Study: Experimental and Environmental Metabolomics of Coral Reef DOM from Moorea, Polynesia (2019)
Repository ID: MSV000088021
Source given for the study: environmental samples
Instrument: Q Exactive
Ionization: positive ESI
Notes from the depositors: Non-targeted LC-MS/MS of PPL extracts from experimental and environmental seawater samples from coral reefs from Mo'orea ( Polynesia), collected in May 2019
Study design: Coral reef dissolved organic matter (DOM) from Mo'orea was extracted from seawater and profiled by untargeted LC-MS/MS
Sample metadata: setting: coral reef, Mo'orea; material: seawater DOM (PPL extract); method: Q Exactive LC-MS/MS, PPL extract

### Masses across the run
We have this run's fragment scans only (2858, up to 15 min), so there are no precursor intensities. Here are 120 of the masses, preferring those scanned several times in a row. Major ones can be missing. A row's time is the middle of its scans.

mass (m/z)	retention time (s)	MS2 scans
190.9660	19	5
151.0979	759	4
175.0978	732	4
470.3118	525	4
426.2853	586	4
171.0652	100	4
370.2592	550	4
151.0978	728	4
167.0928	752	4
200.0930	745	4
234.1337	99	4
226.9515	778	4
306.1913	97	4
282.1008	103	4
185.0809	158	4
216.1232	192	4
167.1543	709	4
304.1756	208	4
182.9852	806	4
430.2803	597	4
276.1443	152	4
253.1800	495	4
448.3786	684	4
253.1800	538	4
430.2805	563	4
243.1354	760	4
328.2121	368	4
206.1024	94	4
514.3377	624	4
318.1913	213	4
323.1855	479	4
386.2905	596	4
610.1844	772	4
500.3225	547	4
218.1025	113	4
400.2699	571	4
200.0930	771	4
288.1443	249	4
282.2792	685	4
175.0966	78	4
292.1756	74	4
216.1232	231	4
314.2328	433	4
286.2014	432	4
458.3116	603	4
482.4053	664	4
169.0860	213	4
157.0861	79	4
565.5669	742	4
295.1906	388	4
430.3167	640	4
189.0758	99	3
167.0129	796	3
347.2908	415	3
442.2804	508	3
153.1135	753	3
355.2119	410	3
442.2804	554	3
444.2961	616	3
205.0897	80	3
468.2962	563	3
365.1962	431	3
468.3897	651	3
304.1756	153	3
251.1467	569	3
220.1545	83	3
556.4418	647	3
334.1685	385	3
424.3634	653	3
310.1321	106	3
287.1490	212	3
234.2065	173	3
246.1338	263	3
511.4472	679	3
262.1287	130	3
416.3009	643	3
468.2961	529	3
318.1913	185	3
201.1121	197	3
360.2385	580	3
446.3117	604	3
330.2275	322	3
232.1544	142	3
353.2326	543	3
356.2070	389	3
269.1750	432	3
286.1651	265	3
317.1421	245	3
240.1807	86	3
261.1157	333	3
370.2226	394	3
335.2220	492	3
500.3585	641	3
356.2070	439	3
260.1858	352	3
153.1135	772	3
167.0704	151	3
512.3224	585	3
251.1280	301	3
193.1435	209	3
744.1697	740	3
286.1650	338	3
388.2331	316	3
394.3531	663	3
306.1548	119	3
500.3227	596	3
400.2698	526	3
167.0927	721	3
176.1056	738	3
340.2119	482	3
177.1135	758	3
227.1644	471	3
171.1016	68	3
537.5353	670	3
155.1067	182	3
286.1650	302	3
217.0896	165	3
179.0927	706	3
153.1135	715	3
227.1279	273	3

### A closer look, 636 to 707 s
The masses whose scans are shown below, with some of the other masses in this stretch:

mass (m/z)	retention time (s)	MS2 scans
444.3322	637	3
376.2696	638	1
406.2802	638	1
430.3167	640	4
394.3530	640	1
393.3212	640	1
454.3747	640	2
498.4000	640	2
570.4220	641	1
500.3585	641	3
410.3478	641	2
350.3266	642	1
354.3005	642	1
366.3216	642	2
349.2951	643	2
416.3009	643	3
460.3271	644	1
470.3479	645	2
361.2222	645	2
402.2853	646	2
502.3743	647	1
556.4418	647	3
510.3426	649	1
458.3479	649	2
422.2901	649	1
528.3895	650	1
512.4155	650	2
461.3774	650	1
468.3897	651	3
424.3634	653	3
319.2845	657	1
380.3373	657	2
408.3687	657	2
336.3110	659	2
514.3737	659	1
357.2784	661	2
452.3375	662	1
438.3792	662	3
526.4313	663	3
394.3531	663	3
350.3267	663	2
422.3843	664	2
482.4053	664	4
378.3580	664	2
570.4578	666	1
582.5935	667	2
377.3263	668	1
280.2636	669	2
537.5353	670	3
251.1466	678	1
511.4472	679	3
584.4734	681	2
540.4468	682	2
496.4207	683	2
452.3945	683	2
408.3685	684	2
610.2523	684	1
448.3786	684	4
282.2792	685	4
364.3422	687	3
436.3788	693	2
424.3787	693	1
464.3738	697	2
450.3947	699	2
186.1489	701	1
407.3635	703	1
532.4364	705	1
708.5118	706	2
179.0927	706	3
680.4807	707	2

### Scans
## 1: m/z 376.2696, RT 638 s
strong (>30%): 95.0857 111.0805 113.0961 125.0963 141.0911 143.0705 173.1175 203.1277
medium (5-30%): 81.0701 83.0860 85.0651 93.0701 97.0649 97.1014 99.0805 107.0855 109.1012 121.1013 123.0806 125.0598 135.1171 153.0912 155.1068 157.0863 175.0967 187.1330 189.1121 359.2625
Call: Likely formula C19H34O6 ([M+NH4]+, ion C19H38NO6+).
Peaks: 203.1277 C10H19O4+ | 189.1121 C9H17O4+ | 187.1330 C10H19O3+ | 175.0967 C8H15O4+ | 173.1175 C9H17O3+ | 157.0863 C8H13O3+ | 155.1068 C9H15O2+ | 143.0705 C7H11O3+ | 141.0911 C8H13O2+ | 135.1171 C10H15+ | 125.0963 C8H13O+ | 113.0961 C7H13O+ | 111.0805 C7H11O+ | 109.1012 C8H13+ | 107.0855 C8H11+ | 99.0805 C6H11O+ | 97.1014 C7H13+ | 97.0649 C6H9O+ | 95.0857 C7H11+ | 93.0701 C7H9+ | 85.0651 C5H9O+ | 83.0860 C6H11+ | 81.0701 C6H9+

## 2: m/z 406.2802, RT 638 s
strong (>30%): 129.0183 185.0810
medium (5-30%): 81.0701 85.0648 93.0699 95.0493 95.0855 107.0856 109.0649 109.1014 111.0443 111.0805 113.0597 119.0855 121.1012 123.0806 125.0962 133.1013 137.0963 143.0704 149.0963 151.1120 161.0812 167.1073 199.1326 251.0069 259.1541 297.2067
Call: Tentatively CCCCCCOC(=O)C(O)(CC(=O)OCCCC)CC(=O)OCCCC or a related isomer (C20H36O7, [M+NH4]+). Class: Carboxylic acids and derivatives.
Chance of each structure for C20H36O7 [M+NH4]+: CCCCCCOC(=O)C(O)(CC(=O)OCCCC)CC(=O)OCCCC: 0.25 | CCCCCCOC(=O)CC(O)(CC(=O)OCCCC)C(=O)OCCCC (in silico): 0.10 | something else: 0.65
Peaks: 297.2067 C17H29O4+ | 259.1541 C13H23O5+ | 199.1326 C11H19O3+ | 185.0810 C9H13O4+ | 167.1073 C10H15O2+ | 161.0812 C7H13O4+ | 151.1120 C10H15O+ | 143.0704 C7H11O3+ | 137.0963 C9H13O+ | 129.0183 C5H5O4+ | 125.0962 C8H13O+ | 119.0855 C9H11+ | 113.0597 C6H9O2+ | 111.0805 C7H11O+ | 111.0443 C6H7O2+ | 109.1014 C8H13+ | 109.0649 C7H9O+ | 107.0856 C8H11+ | 95.0855 C7H11+ | 95.0493 C6H7O+ | 93.0699 C7H9+ | 85.0648 C5H9O+ | 81.0701 C6H9+

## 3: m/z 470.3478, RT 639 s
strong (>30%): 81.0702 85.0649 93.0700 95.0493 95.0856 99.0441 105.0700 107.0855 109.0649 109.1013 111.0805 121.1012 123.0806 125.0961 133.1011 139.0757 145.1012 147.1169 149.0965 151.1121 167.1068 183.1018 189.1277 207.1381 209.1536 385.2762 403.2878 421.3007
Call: Likely formula C26H44O6 ([M+NH4]+, ion C26H48NO6+).
Peaks: 209.1536 C13H21O2+ | 207.1381 C13H19O2+ | 189.1277 C13H17O+ | 183.1018 C10H15O3+ | 167.1068 C10H15O2+ | 151.1121 C10H15O+ | 147.1169 C11H15+ | 145.1012 C11H13+ | 125.0961 C8H13O+ | 111.0805 C7H11O+ | 109.1013 C8H13+ | 109.0649 C7H9O+ | 107.0855 C8H11+ | 105.0700 C8H9+ | 99.0441 C5H7O2+ | 95.0856 C7H11+ | 95.0493 C6H7O+ | 93.0700 C7H9+ | 85.0649 C5H9O+ | 81.0702 C6H9+

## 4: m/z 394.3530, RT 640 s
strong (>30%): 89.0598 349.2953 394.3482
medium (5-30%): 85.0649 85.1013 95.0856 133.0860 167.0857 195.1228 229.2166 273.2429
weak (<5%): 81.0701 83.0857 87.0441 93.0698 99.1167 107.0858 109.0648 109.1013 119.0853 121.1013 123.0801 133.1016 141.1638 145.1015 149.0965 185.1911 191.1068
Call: Precursor loses C2H7N to 349.2953. By mass alone: 145.1015 C11H13+, 141.1638 C10H21+, 119.0853 C9H11+, 109.1013 C8H13+, 109.0648 C7H9O+, 107.0858 C8H11+, 99.1167 C7H15+, 95.0856 C7H11+, 93.0698 C7H9+, 89.0598 C4H9O2+, 87.0441 C4H7O2+, 85.1013 C6H13+, 85.0649 C5H9O+, 83.0857 C6H11+, 81.0701 C6H9+. Commonly read as 89.0598 (polyethylene glycol unit), though other structures fit.

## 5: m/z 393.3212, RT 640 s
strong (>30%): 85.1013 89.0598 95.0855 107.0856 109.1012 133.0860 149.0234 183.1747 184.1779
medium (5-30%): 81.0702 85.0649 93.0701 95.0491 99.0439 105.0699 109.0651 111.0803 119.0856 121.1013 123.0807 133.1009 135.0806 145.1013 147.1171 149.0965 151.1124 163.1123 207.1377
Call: Likely formula C21H44O6 ([M+H]+, ion C21H45O6+). Class: Organooxygen compounds. A better scan would help confirm this.
Peaks: 207.1377 C13H19O2+ | 183.1747 C12H23O+ | 163.1123 C11H15O+ | 151.1124 C10H15O+ | 147.1171 C11H15+ | 145.1013 C11H13+ | 119.0856 C9H11+ | 111.0803 C7H11O+ | 109.1012 C8H13+ | 109.0651 C7H9O+ | 107.0856 C8H11+ | 105.0699 C8H9+ | 99.0439 C5H7O2+ | 95.0855 C7H11+ | 95.0491 C6H7O+ | 93.0701 C7H9+ | 85.1013 C6H13+ | 85.0649 C5H9O+ | 81.0702 C6H9+

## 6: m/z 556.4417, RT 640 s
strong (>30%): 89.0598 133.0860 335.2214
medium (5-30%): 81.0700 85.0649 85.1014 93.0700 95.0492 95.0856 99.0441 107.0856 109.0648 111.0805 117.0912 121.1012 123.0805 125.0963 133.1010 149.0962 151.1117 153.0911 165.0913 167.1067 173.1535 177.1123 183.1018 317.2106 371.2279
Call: Likely formula C28H58O9 ([M+NH4]+, ion C28H62NO9+). Class: Organooxygen compounds.
Chance of each structure for C28H58O9 [M+NH4]+: Octaethylene glycol monododecyl ether, CCCCCCCCCCCCOCCOCCOCCOCCOCCOCCOCCOCCO: 0.50 | something else: 0.50
Peaks: 371.2279 C16H35O9+ | 183.1018 C10H15O3+ | 177.1123 C8H17O4+ | 173.1535 C10H21O2+ | 167.1067 C10H15O2+ | 151.1117 C10H15O+ | 125.0963 C8H13O+ | 117.0912 C6H13O2+ | 111.0805 C7H11O+ | 109.0648 C7H9O+ | 107.0856 C8H11+ | 99.0441 C5H7O2+ | 95.0856 C7H11+ | 95.0492 C6H7O+ | 93.0700 C7H9+ | 89.0598 C4H9O2+ | 85.1014 C6H13+ | 85.0649 C5H9O+ | 81.0700 C6H9+

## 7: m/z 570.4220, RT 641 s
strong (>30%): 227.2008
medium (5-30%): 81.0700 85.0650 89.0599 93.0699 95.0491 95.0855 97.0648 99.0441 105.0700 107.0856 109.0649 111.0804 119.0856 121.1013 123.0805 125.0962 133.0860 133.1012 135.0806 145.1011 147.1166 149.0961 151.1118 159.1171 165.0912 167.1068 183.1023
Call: Likely formula C28H56O10 ([M+NH4]+, ion C28H60NO10+).
Chance of each structure for C28H56O10 [M+NH4]+: CCCCCCCCCCCC(=O)OCCOCCOCCOCCOCCOCCOCCOCCO: 0.49 | something else: 0.51
Peaks: 227.2008 C14H27O2+ | 183.1023 C10H15O3+ | 167.1068 C10H15O2+ | 159.1171 C12H15+ | 151.1118 C10H15O+ | 147.1166 C11H15+ | 145.1011 C11H13+ | 125.0962 C8H13O+ | 119.0856 C9H11+ | 111.0804 C7H11O+ | 109.0649 C7H9O+ | 107.0856 C8H11+ | 105.0700 C8H9+ | 99.0441 C5H7O2+ | 97.0648 C6H9O+ | 95.0855 C7H11+ | 95.0491 C6H7O+ | 93.0699 C7H9+ | 89.0599 C4H9O2+ | 85.0650 C5H9O+ | 81.0700 C6H9+

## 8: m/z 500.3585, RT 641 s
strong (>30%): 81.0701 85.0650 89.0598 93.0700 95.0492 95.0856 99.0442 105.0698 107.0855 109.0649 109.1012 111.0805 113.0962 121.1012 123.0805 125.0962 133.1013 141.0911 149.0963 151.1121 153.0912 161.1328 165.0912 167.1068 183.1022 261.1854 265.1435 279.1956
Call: Likely formula C27H46O7 ([M+NH4]+, ion C27H50NO7+).
Peaks: 279.1956 C17H27O3+ | 265.1435 C15H21O4+ | 261.1854 C17H25O2+ | 183.1022 C10H15O3+ | 167.1068 C10H15O2+ | 161.1328 C12H17+ | 151.1121 C10H15O+ | 141.0911 C8H13O2+ | 125.0962 C8H13O+ | 113.0962 C7H13O+ | 111.0805 C7H11O+ | 109.1012 C8H13+ | 109.0649 C7H9O+ | 107.0855 C8H11+ | 105.0698 C8H9+ | 99.0442 C5H7O2+ | 95.0856 C7H11+ | 95.0492 C6H7O+ | 93.0700 C7H9+ | 85.0650 C5H9O+ | 81.0701 C6H9+

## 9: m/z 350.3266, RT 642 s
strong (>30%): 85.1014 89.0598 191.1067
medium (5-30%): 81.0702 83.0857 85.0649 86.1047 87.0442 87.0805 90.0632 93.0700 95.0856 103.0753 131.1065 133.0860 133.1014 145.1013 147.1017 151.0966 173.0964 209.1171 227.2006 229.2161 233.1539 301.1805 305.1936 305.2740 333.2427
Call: Likely formula C19H40O4 ([M+NH4]+, ion C19H44NO4+).
Peaks: 151.0966 C6H15O4+ | 147.1017 C7H15O3+ | 131.1065 C7H15O2+ | 103.0753 C5H11O2+ | 95.0856 C7H11+ | 93.0700 C7H9+ | 87.0805 C5H11O+ | 87.0442 C4H7O2+ | 85.1014 C6H13+ | 85.0649 C5H9O+ | 83.0857 C6H11+ | 81.0702 C6H9+

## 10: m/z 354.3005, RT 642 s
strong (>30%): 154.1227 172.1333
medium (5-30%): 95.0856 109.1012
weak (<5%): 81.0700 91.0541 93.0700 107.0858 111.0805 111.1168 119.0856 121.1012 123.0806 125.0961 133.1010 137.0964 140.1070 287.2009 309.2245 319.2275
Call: Tentatively 2-[1-[(dodecanoylamino)methyl]cyclohexyl]acetic acid, CCCCCCCCCCCC(=O)NCC1(CC(=O)O)CCCCC1 or a related isomer (C21H39NO3, [M+H]+).
Chance of each structure for C21H39NO3 [M+H]+: 2-[1-[(dodecanoylamino)methyl]cyclohexyl]acetic acid, CCCCCCCCCCCC(=O)NCC1(CC(=O)O)CCCCC1: 0.33 | something else: 0.67
Peaks: 172.1333 C9H18NO2+ | 154.1227 C9H16NO+ | 137.0964 C9H13O+ | 119.0856 C9H11+ | 109.1012 C8H13+ | 95.0856 C7H11+

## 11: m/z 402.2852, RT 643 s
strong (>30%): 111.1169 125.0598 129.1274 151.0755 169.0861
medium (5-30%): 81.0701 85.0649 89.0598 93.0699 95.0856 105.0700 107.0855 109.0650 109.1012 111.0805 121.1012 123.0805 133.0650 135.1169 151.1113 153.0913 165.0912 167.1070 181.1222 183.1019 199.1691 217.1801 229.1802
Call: Likely formula C21H36O6 ([M+NH4]+, ion C21H40NO6+).
Peaks: 229.1802 C13H25O3+ | 217.1801 C12H25O3+ | 199.1691 C12H23O2+ | 183.1019 C10H15O3+ | 181.1222 C11H17O2+ | 169.0861 C9H13O3+ | 167.1070 C10H15O2+ | 151.1113 C10H15O+ | 151.0755 C9H11O2+ | 135.1169 C10H15+ | 133.0650 C9H9O+ | 129.1274 C8H17O+ | 111.1169 C8H15+ | 111.0805 C7H11O+ | 109.1012 C8H13+ | 109.0650 C7H9O+ | 107.0855 C8H11+ | 105.0700 C8H9+ | 95.0856 C7H11+ | 93.0699 C7H9+ | 85.0649 C5H9O+ | 81.0701 C6H9+

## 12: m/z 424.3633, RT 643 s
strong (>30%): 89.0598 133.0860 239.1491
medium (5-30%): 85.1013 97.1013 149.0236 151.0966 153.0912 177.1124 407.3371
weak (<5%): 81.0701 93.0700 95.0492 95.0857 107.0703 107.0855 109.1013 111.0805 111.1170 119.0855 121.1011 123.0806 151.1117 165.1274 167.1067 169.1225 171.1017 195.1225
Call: Likely Laureth-5, CCCCCCCCCCCCOCCOCCOCCOCCOCCO or a close isomer (C22H46O6, [M+NH4]+). Class: Organooxygen compounds.
Peaks: 407.3371 C22H47O6+ | 239.1491 C10H23O6+ | 195.1225 C8H19O5+ | 169.1225 C10H17O2+ | 165.1274 C11H17O+ | 151.0966 C6H15O4+ | 109.1013 C8H13+ | 97.1013 C7H13+ | 95.0857 C7H11+ | 85.1013 C6H13+ | 81.0701 C6H9+

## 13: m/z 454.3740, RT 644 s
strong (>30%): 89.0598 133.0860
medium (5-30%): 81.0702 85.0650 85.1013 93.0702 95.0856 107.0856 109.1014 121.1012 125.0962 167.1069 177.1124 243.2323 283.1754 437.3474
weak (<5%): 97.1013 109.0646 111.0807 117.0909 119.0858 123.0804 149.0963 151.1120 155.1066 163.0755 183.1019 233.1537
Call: Tentatively CCCCCCCCCCCOCCOCCOCCOCCOCCOCCO or a related isomer (C23H48O7, [M+NH4]+). Class: Organooxygen compounds.
Peaks: 437.3474 C23H49O7+ | 283.1754 C12H27O7+ | 243.2323 C15H31O2+ | 233.1537 C15H21O2+ | 177.1124 C8H17O4+ | 167.1069 C10H15O2+ | 155.1066 C9H15O2+ | 125.0962 C8H13O+ | 119.0858 C9H11+ | 111.0807 C7H11O+ | 109.1014 C8H13+ | 109.0646 C7H9O+ | 107.0856 C8H11+ | 97.1013 C7H13+ | 95.0856 C7H11+ | 93.0702 C7H9+ | 89.0598 C4H9O2+ | 85.1013 C6H13+ | 85.0650 C5H9O+ | 81.0702 C6H9+

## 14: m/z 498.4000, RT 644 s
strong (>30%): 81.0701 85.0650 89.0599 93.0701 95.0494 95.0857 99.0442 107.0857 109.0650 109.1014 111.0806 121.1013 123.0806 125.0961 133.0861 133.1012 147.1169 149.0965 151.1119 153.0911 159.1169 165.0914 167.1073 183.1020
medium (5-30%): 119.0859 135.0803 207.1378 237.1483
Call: Likely formula C25H52O8 ([M+NH4]+, ion C25H56NO8+). Class: Organooxygen compounds. A better scan would help confirm this.
Peaks: 237.1483 C14H21O3+ | 207.1378 C13H19O2+ | 183.1020 C10H15O3+ | 167.1073 C10H15O2+ | 159.1169 C12H15+ | 151.1119 C10H15O+ | 147.1169 C11H15+ | 125.0961 C8H13O+ | 119.0859 C9H11+ | 111.0806 C7H11O+ | 109.1014 C8H13+ | 109.0650 C7H9O+ | 107.0857 C8H11+ | 99.0442 C5H7O2+ | 95.0857 C7H11+ | 95.0494 C6H7O+ | 93.0701 C7H9+ | 89.0599 C4H9O2+ | 85.0650 C5H9O+ | 81.0701 C6H9+

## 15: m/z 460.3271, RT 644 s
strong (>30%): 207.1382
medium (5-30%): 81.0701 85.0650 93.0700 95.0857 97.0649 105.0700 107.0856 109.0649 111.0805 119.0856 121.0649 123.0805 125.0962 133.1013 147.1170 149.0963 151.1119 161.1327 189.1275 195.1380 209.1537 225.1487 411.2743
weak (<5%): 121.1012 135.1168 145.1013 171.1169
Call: Likely formula C24H42O7 ([M+NH4]+, ion C24H46NO7+).
Peaks: 411.2743 C23H39O6+ | 225.1487 C13H21O3+ | 209.1537 C13H21O2+ | 207.1382 C13H19O2+ | 195.1380 C12H19O2+ | 189.1275 C13H17O+ | 171.1169 C13H15+ | 161.1327 C12H17+ | 151.1119 C10H15O+ | 147.1170 C11H15+ | 145.1013 C11H13+ | 135.1168 C10H15+ | 125.0962 C8H13O+ | 121.0649 C8H9O+ | 119.0856 C9H11+ | 111.0805 C7H11O+ | 109.0649 C7H9O+ | 107.0856 C8H11+ | 105.0700 C8H9+ | 97.0649 C6H9O+ | 95.0857 C7H11+ | 93.0700 C7H9+ | 85.0650 C5H9O+ | 81.0701 C6H9+

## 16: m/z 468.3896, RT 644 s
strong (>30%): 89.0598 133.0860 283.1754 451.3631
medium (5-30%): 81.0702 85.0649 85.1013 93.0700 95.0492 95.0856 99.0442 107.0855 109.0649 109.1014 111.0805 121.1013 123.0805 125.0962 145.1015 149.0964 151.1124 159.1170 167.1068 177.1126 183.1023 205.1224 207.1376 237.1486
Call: Best ion formula, uncertain: C24H54NO7+.
Chance of each structure for C24H50O7 [M+NH4]+: Hexaethylene glycol monododecyl ether, CCCCCCCCCCCCOCCOCCOCCOCCOCCOCCO: 0.18 | something else: 0.82
Peaks: 451.3631 C24H51O7+ | 283.1754 C12H27O7+ | 237.1486 C14H21O3+ | 207.1376 C13H19O2+ | 205.1224 C13H17O2+ | 183.1023 C10H15O3+ | 167.1068 C10H15O2+ | 159.1170 C12H15+ | 151.1124 C10H15O+ | 145.1015 C11H13+ | 125.0962 C8H13O+ | 111.0805 C7H11O+ | 109.1014 C8H13+ | 109.0649 C7H9O+ | 107.0855 C8H11+ | 99.0442 C5H7O2+ | 95.0856 C7H11+ | 95.0492 C6H7O+ | 93.0700 C7H9+ | 85.1013 C6H13+ | 85.0649 C5H9O+ | 81.0702 C6H9+

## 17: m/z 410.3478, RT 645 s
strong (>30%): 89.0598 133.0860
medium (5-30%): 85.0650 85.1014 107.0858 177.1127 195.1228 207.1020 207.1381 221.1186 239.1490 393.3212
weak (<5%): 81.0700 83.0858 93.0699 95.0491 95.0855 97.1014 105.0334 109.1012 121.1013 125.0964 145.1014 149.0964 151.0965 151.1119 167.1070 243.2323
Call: Appears at about the same time as scan 5, and together they fit one molecule, C21H44O6, as [M+H]+ there and [M+NH4]+ here. Tentatively 2-[2-[2-[2-(2-undecoxyethoxy)ethoxy]ethoxy]ethoxy]ethanol, CCCCCCCCCCCOCCOCCOCCOCCOCCO or a related isomer (C21H44O6, [M+NH4]+). Class: Organooxygen compounds. A better scan would help confirm this.
Peaks: 393.3212 C21H45O6+ | 239.1490 C10H23O6+ | 207.1381 C13H19O2+ | 195.1228 C8H19O5+ | 167.1070 C10H15O2+ | 151.1119 C10H15O+ | 125.0964 C8H13O+ | 109.1012 C8H13+ | 107.0858 C8H11+ | 105.0334 C7H5O+ | 95.0855 C7H11+ | 95.0491 C6H7O+ | 85.1014 C6H13+ | 85.0650 C5H9O+ | 83.0858 C6H11+ | 81.0700 C6H9+

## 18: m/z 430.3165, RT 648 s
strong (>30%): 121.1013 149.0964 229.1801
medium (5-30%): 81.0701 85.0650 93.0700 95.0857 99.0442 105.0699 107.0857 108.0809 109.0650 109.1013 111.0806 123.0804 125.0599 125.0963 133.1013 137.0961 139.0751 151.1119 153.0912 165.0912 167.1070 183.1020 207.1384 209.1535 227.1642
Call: Likely formula C23H40O6 ([M+NH4]+, ion C23H44NO6+).
Peaks: 229.1801 C13H25O3+ | 227.1642 C13H23O3+ | 209.1535 C13H21O2+ | 207.1384 C13H19O2+ | 183.1020 C10H15O3+ | 167.1070 C10H15O2+ | 151.1119 C10H15O+ | 137.0961 C9H13O+ | 125.0963 C8H13O+ | 111.0806 C7H11O+ | 109.1013 C8H13+ | 109.0650 C7H9O+ | 107.0857 C8H11+ | 105.0699 C8H9+ | 99.0442 C5H7O2+ | 95.0857 C7H11+ | 93.0700 C7H9+ | 85.0650 C5H9O+ | 81.0701 C6H9+

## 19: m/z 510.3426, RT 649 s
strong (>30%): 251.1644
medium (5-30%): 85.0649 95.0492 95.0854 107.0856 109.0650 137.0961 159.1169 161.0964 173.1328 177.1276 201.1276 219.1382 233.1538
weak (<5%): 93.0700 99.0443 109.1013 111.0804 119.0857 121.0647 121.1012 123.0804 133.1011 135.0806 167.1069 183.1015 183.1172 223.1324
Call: Likely formula C28H44O7 ([M+NH4]+, ion C28H48NO7+).
Peaks: 251.1644 C15H23O3+ | 233.1538 C15H21O2+ | 223.1324 C13H19O3+ | 219.1382 C14H19O2+ | 201.1276 C14H17O+ | 183.1172 C14H15+ | 183.1015 C10H15O3+ | 177.1276 C12H17O+ | 173.1328 C13H17+ | 167.1069 C10H15O2+ | 161.0964 C11H13O+ | 159.1169 C12H15+ | 137.0961 C9H13O+ | 121.0647 C8H9O+ | 119.0857 C9H11+ | 111.0804 C7H11O+ | 109.1013 C8H13+ | 109.0650 C7H9O+ | 107.0856 C8H11+ | 99.0443 C5H7O2+ | 95.0854 C7H11+ | 95.0492 C6H7O+ | 85.0649 C5H9O+

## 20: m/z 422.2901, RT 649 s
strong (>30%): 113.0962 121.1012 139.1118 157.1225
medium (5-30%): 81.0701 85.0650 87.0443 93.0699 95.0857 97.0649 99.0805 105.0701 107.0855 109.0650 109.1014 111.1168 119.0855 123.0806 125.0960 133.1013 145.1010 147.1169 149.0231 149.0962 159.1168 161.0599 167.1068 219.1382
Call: Ion formula C24H40NO5+; adduct and structure open.
Peaks: 219.1382 C14H19O2+ | 167.1068 C10H15O2+ | 161.0599 C10H9O2+ | 159.1168 C12H15+ | 157.1225 C9H17O2+ | 149.0231 C8H5O3+ | 147.1169 C11H15+ | 145.1010 C11H13+ | 139.1118 C9H15O+ | 125.0960 C8H13O+ | 119.0855 C9H11+ | 113.0962 C7H13O+ | 111.1168 C8H15+ | 109.1014 C8H13+ | 109.0650 C7H9O+ | 107.0855 C8H11+ | 105.0701 C8H9+ | 99.0805 C6H11O+ | 97.0649 C6H9O+ | 95.0857 C7H11+ | 93.0699 C7H9+ | 87.0443 C4H7O2+ | 85.0650 C5H9O+ | 81.0701 C6H9+

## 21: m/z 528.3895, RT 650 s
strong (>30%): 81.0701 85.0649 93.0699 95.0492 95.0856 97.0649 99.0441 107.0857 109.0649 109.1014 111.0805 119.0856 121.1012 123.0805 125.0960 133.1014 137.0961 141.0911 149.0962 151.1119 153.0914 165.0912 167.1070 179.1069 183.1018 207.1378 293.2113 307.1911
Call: Likely formula C29H50O7 ([M+NH4]+, ion C29H54NO7+).
Peaks: 293.2113 C18H29O3+ | 207.1378 C13H19O2+ | 183.1018 C10H15O3+ | 179.1069 C11H15O2+ | 167.1070 C10H15O2+ | 151.1119 C10H15O+ | 141.0911 C8H13O2+ | 137.0961 C9H13O+ | 125.0960 C8H13O+ | 119.0856 C9H11+ | 111.0805 C7H11O+ | 109.1014 C8H13+ | 109.0649 C7H9O+ | 107.0857 C8H11+ | 99.0441 C5H7O2+ | 97.0649 C6H9O+ | 95.0856 C7H11+ | 95.0492 C6H7O+ | 93.0699 C7H9+ | 85.0649 C5H9O+ | 81.0701 C6H9+

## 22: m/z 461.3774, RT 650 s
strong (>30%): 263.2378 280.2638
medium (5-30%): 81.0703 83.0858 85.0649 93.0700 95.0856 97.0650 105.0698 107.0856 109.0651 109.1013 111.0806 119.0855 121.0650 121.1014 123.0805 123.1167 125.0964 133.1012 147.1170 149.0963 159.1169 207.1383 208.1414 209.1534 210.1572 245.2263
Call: By mass alone: 159.1169 C12H15+, 147.1170 C11H15+, 125.0964 C8H13O+, 123.1167 C9H15+, 121.0650 C8H9O+, 119.0855 C9H11+, 111.0806 C7H11O+, 109.1013 C8H13+, 109.0651 C7H9O+, 107.0856 C8H11+, 105.0698 C8H9+, 97.0650 C6H9O+, 95.0856 C7H11+, 93.0700 C7H9+, 85.0649 C5H9O+, 83.0858 C6H11+, 81.0703 C6H9+.

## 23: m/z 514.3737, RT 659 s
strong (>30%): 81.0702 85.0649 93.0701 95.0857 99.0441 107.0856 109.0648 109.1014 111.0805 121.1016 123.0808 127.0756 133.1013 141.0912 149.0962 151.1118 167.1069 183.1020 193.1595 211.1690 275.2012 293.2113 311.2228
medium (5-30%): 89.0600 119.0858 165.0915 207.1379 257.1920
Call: Likely formula C28H48O7 ([M+NH4]+, ion C28H52NO7+).
Peaks: 311.2228 C18H31O4+ | 293.2113 C18H29O3+ | 275.2012 C18H27O2+ | 211.1690 C13H23O2+ | 207.1379 C13H19O2+ | 193.1595 C13H21O+ | 183.1020 C10H15O3+ | 167.1069 C10H15O2+ | 151.1118 C10H15O+ | 141.0912 C8H13O2+ | 127.0756 C7H11O2+ | 119.0858 C9H11+ | 111.0805 C7H11O+ | 109.1014 C8H13+ | 109.0648 C7H9O+ | 107.0856 C8H11+ | 99.0441 C5H7O2+ | 95.0857 C7H11+ | 93.0701 C7H9+ | 85.0649 C5H9O+ | 81.0702 C6H9+

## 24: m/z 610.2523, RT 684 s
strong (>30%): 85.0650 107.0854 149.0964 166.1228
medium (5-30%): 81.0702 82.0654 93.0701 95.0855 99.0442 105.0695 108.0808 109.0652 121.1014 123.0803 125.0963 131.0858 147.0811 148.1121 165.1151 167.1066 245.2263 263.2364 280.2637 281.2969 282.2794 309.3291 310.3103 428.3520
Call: By mass alone: 166.1228 C10H16NO+, 148.1121 C10H14N+, 131.0858 C10H11+, 125.0963 C8H13O+, 109.0652 C7H9O+, 108.0808 C7H10N+, 107.0854 C8H11+, 105.0695 C8H9+, 99.0442 C5H7O2+, 95.0855 C7H11+, 93.0701 C7H9+, 85.0650 C5H9O+, 82.0654 C5H8N+, 81.0702 C6H9+.

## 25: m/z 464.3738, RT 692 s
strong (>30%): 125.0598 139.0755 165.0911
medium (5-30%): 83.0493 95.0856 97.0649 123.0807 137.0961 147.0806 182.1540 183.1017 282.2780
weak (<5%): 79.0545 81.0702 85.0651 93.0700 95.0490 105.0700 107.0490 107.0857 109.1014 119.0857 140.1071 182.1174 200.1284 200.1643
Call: Best ion formula, uncertain: C28H50NO4+.
Peaks: 200.1284 C10H18NO3+ | 183.1017 C10H15O3+ | 182.1540 C11H20NO+ | 147.0806 C10H11O+ | 137.0961 C9H13O+ | 97.0649 C6H9O+ | 95.0856 C7H11+ | 83.0493 C5H7O+

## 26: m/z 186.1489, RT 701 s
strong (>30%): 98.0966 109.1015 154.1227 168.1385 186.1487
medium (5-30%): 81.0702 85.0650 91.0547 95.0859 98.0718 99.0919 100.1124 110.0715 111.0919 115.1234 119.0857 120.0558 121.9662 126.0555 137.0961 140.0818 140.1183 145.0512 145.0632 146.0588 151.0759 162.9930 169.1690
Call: Likely formula C10H19NO2 ([M+H]+, ion C10H20NO2+).
Peaks: 186.1487 precursor | 168.1385 C10H18NO+ | 154.1227 C9H16NO+ | 137.0961 C9H13O+ | 119.0857 C9H11+ | 109.1015 C8H13+ | 100.1124 C6H14N+ | 98.0966 C6H12N+ | 95.0859 C7H11+ | 91.0547 C7H7+ | 85.0650 C5H9O+ | 81.0702 C6H9+

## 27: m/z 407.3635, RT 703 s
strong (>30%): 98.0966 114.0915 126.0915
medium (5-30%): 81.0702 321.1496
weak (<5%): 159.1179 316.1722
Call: Ion formula C25H47N2O2+; adduct and structure open.
Peaks: 159.1179 C12H15+ | 126.0915 C7H12NO+ | 114.0915 C6H12NO+ | 98.0966 C6H12N+ | 81.0702 C6H9+

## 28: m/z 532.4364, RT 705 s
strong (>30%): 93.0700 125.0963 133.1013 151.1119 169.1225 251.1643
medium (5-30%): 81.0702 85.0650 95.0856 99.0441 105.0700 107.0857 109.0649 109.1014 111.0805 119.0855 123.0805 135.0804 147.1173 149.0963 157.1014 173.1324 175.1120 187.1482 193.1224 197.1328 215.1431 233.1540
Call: Ion formula C33H58NO4+; adduct and structure open.
Peaks: 251.1643 C15H23O3+ | 233.1540 C15H21O2+ | 215.1431 C15H19O+ | 197.1328 C15H17+ | 193.1224 C12H17O2+ | 187.1482 C14H19+ | 175.1120 C12H15O+ | 173.1324 C13H17+ | 169.1225 C10H17O2+ | 157.1014 C12H13+ | 151.1119 C10H15O+ | 147.1173 C11H15+ | 125.0963 C8H13O+ | 119.0855 C9H11+ | 111.0805 C7H11O+ | 109.1014 C8H13+ | 109.0649 C7H9O+ | 107.0857 C8H11+ | 105.0700 C8H9+ | 99.0441 C5H7O2+ | 95.0856 C7H11+ | 93.0700 C7H9+ | 85.0650 C5H9O+ | 81.0702 C6H9+

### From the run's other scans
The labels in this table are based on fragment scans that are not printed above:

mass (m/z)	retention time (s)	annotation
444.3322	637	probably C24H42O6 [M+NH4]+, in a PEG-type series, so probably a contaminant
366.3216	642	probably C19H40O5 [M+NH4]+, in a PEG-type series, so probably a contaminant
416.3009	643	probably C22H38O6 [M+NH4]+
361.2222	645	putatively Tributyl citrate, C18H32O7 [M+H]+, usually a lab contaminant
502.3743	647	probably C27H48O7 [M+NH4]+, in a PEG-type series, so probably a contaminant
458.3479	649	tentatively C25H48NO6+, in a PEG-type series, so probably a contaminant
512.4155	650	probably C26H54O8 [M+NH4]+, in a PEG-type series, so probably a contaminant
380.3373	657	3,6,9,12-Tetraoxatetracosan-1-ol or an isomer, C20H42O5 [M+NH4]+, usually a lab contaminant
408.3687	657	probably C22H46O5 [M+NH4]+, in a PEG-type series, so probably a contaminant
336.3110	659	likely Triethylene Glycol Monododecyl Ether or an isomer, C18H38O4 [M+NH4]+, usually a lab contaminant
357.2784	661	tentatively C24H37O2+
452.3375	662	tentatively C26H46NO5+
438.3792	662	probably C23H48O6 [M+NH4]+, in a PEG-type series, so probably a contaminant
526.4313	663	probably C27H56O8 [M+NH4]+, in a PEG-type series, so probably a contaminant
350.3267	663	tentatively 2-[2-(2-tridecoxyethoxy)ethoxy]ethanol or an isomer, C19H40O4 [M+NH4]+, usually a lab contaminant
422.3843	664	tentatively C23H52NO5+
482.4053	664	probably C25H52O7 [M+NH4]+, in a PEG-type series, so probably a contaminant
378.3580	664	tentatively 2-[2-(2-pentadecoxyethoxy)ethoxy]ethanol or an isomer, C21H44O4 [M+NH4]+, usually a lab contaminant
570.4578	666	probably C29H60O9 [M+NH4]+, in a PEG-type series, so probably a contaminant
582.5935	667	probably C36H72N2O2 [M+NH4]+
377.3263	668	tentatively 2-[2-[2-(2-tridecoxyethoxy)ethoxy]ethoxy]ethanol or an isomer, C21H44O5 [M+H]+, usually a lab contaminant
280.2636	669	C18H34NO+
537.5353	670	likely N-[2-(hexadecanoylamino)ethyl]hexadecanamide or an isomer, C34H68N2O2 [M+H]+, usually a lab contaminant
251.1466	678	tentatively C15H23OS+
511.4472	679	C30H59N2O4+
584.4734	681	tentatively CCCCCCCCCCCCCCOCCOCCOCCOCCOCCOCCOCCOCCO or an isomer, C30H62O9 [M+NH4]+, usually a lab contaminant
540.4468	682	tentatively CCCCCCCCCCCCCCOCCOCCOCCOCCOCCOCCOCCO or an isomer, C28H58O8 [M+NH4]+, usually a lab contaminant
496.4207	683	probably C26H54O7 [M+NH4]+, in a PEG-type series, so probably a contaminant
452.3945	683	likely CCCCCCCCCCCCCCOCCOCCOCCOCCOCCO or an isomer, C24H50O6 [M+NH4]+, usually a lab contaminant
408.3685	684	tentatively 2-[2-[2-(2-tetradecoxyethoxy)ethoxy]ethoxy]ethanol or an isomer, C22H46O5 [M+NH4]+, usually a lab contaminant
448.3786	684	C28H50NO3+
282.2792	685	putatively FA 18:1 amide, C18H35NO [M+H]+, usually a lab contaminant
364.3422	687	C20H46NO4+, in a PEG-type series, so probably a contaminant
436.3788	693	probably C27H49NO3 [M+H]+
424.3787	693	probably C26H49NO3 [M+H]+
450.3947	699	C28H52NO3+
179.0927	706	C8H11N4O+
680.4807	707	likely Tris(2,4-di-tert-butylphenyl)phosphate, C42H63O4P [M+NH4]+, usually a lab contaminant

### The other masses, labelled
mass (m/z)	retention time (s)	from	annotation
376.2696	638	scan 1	probably C19H34O6 [M+NH4]+
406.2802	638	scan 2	tentatively CCCCCCOC(=O)C(O)(CC(=O)OCCCC)CC(=O)OCCCC or an isomer, C20H36O7 [M+NH4]+, usually a lab contaminant
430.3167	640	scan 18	probably C23H40O6 [M+NH4]+
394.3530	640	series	likely a PEG-type polymer or detergent, one of a series with steps of C2H4O
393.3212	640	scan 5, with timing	probably [M+H]+ of the molecule that gives 410.3478 (C21H44O6), usually a lab contaminant
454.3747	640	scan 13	tentatively CCCCCCCCCCCOCCOCCOCCOCCOCCOCCO or an isomer, C23H48O7 [M+NH4]+, usually a lab contaminant
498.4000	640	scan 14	probably C25H52O8 [M+NH4]+, in a PEG-type series, so probably a contaminant
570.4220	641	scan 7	probably C28H56O10 [M+NH4]+
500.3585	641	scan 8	probably C27H46O7 [M+NH4]+
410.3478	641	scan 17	tentatively 2-[2-[2-[2-(2-undecoxyethoxy)ethoxy]ethoxy]ethoxy]ethanol or an isomer, C21H44O6 [M+NH4]+, usually a lab contaminant
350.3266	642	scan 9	probably C19H40O4 [M+NH4]+, in a PEG-type series, so probably a contaminant
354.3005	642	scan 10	tentatively 2-[1-[(dodecanoylamino)methyl]cyclohexyl]acetic acid or an isomer, C21H39NO3 [M+H]+
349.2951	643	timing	probably [M+H]+ of the molecule that gives 366.3216 (C19H40O5), in a PEG-type series, so probably a contaminant
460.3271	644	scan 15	probably C24H42O7 [M+NH4]+
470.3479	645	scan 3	probably C26H44O6 [M+NH4]+
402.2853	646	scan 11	probably C21H36O6 [M+NH4]+
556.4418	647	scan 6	probably C28H58O9 [M+NH4]+, in a PEG-type series, so probably a contaminant
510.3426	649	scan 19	probably C28H44O7 [M+NH4]+
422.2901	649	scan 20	C24H40NO5+
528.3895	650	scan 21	probably C29H50O7 [M+NH4]+
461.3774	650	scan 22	unlabelled
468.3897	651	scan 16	tentatively C24H54NO7+, in a PEG-type series, so probably a contaminant
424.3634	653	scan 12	likely Laureth-5 or an isomer, C22H46O6 [M+NH4]+, usually a lab contaminant
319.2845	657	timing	probably [M+H]+ of the molecule that gives 336.3110 (likely Triethylene Glycol Monododecyl Ether or an isomer), usually a lab contaminant
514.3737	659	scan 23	probably C28H48O7 [M+NH4]+
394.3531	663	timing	probably [M+NH4]+ of the molecule that gives 377.3263 (C21H44O5), usually a lab contaminant
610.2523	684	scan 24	unlabelled
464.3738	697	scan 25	tentatively C28H50NO4+
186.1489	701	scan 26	probably C10H19NO2 [M+H]+
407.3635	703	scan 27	C25H47N2O2+
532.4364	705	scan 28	C33H58NO4+
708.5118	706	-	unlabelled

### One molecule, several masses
- At 641 s, 2 masses probably come from one molecule, tentatively 2-[2-[2-[2-(2-undecoxyethoxy)ethoxy]ethoxy]ethoxy]ethanol or an isomer (C21H44O6), usually a lab contaminant: 410.3478 [M+NH4]+ and 393.3212 [M+H]+.
- At 642 s, 2 masses probably come from one molecule, C19H40O5, in a PEG-type series, so probably a contaminant: 366.3216 [M+NH4]+ and 349.2951 [M+H]+.
- At 659 s, 2 masses probably come from one molecule, likely Triethylene Glycol Monododecyl Ether or an isomer (C18H38O4), usually a lab contaminant: 336.3110 [M+NH4]+ and 319.2845 [M+H]+.
- At 668 s, 2 masses probably come from one molecule, tentatively 2-[2-[2-(2-tridecoxyethoxy)ethoxy]ethoxy]ethanol or an isomer (C21H44O5), usually a lab contaminant: 377.3263 [M+H]+ and 394.3531 [M+NH4]+.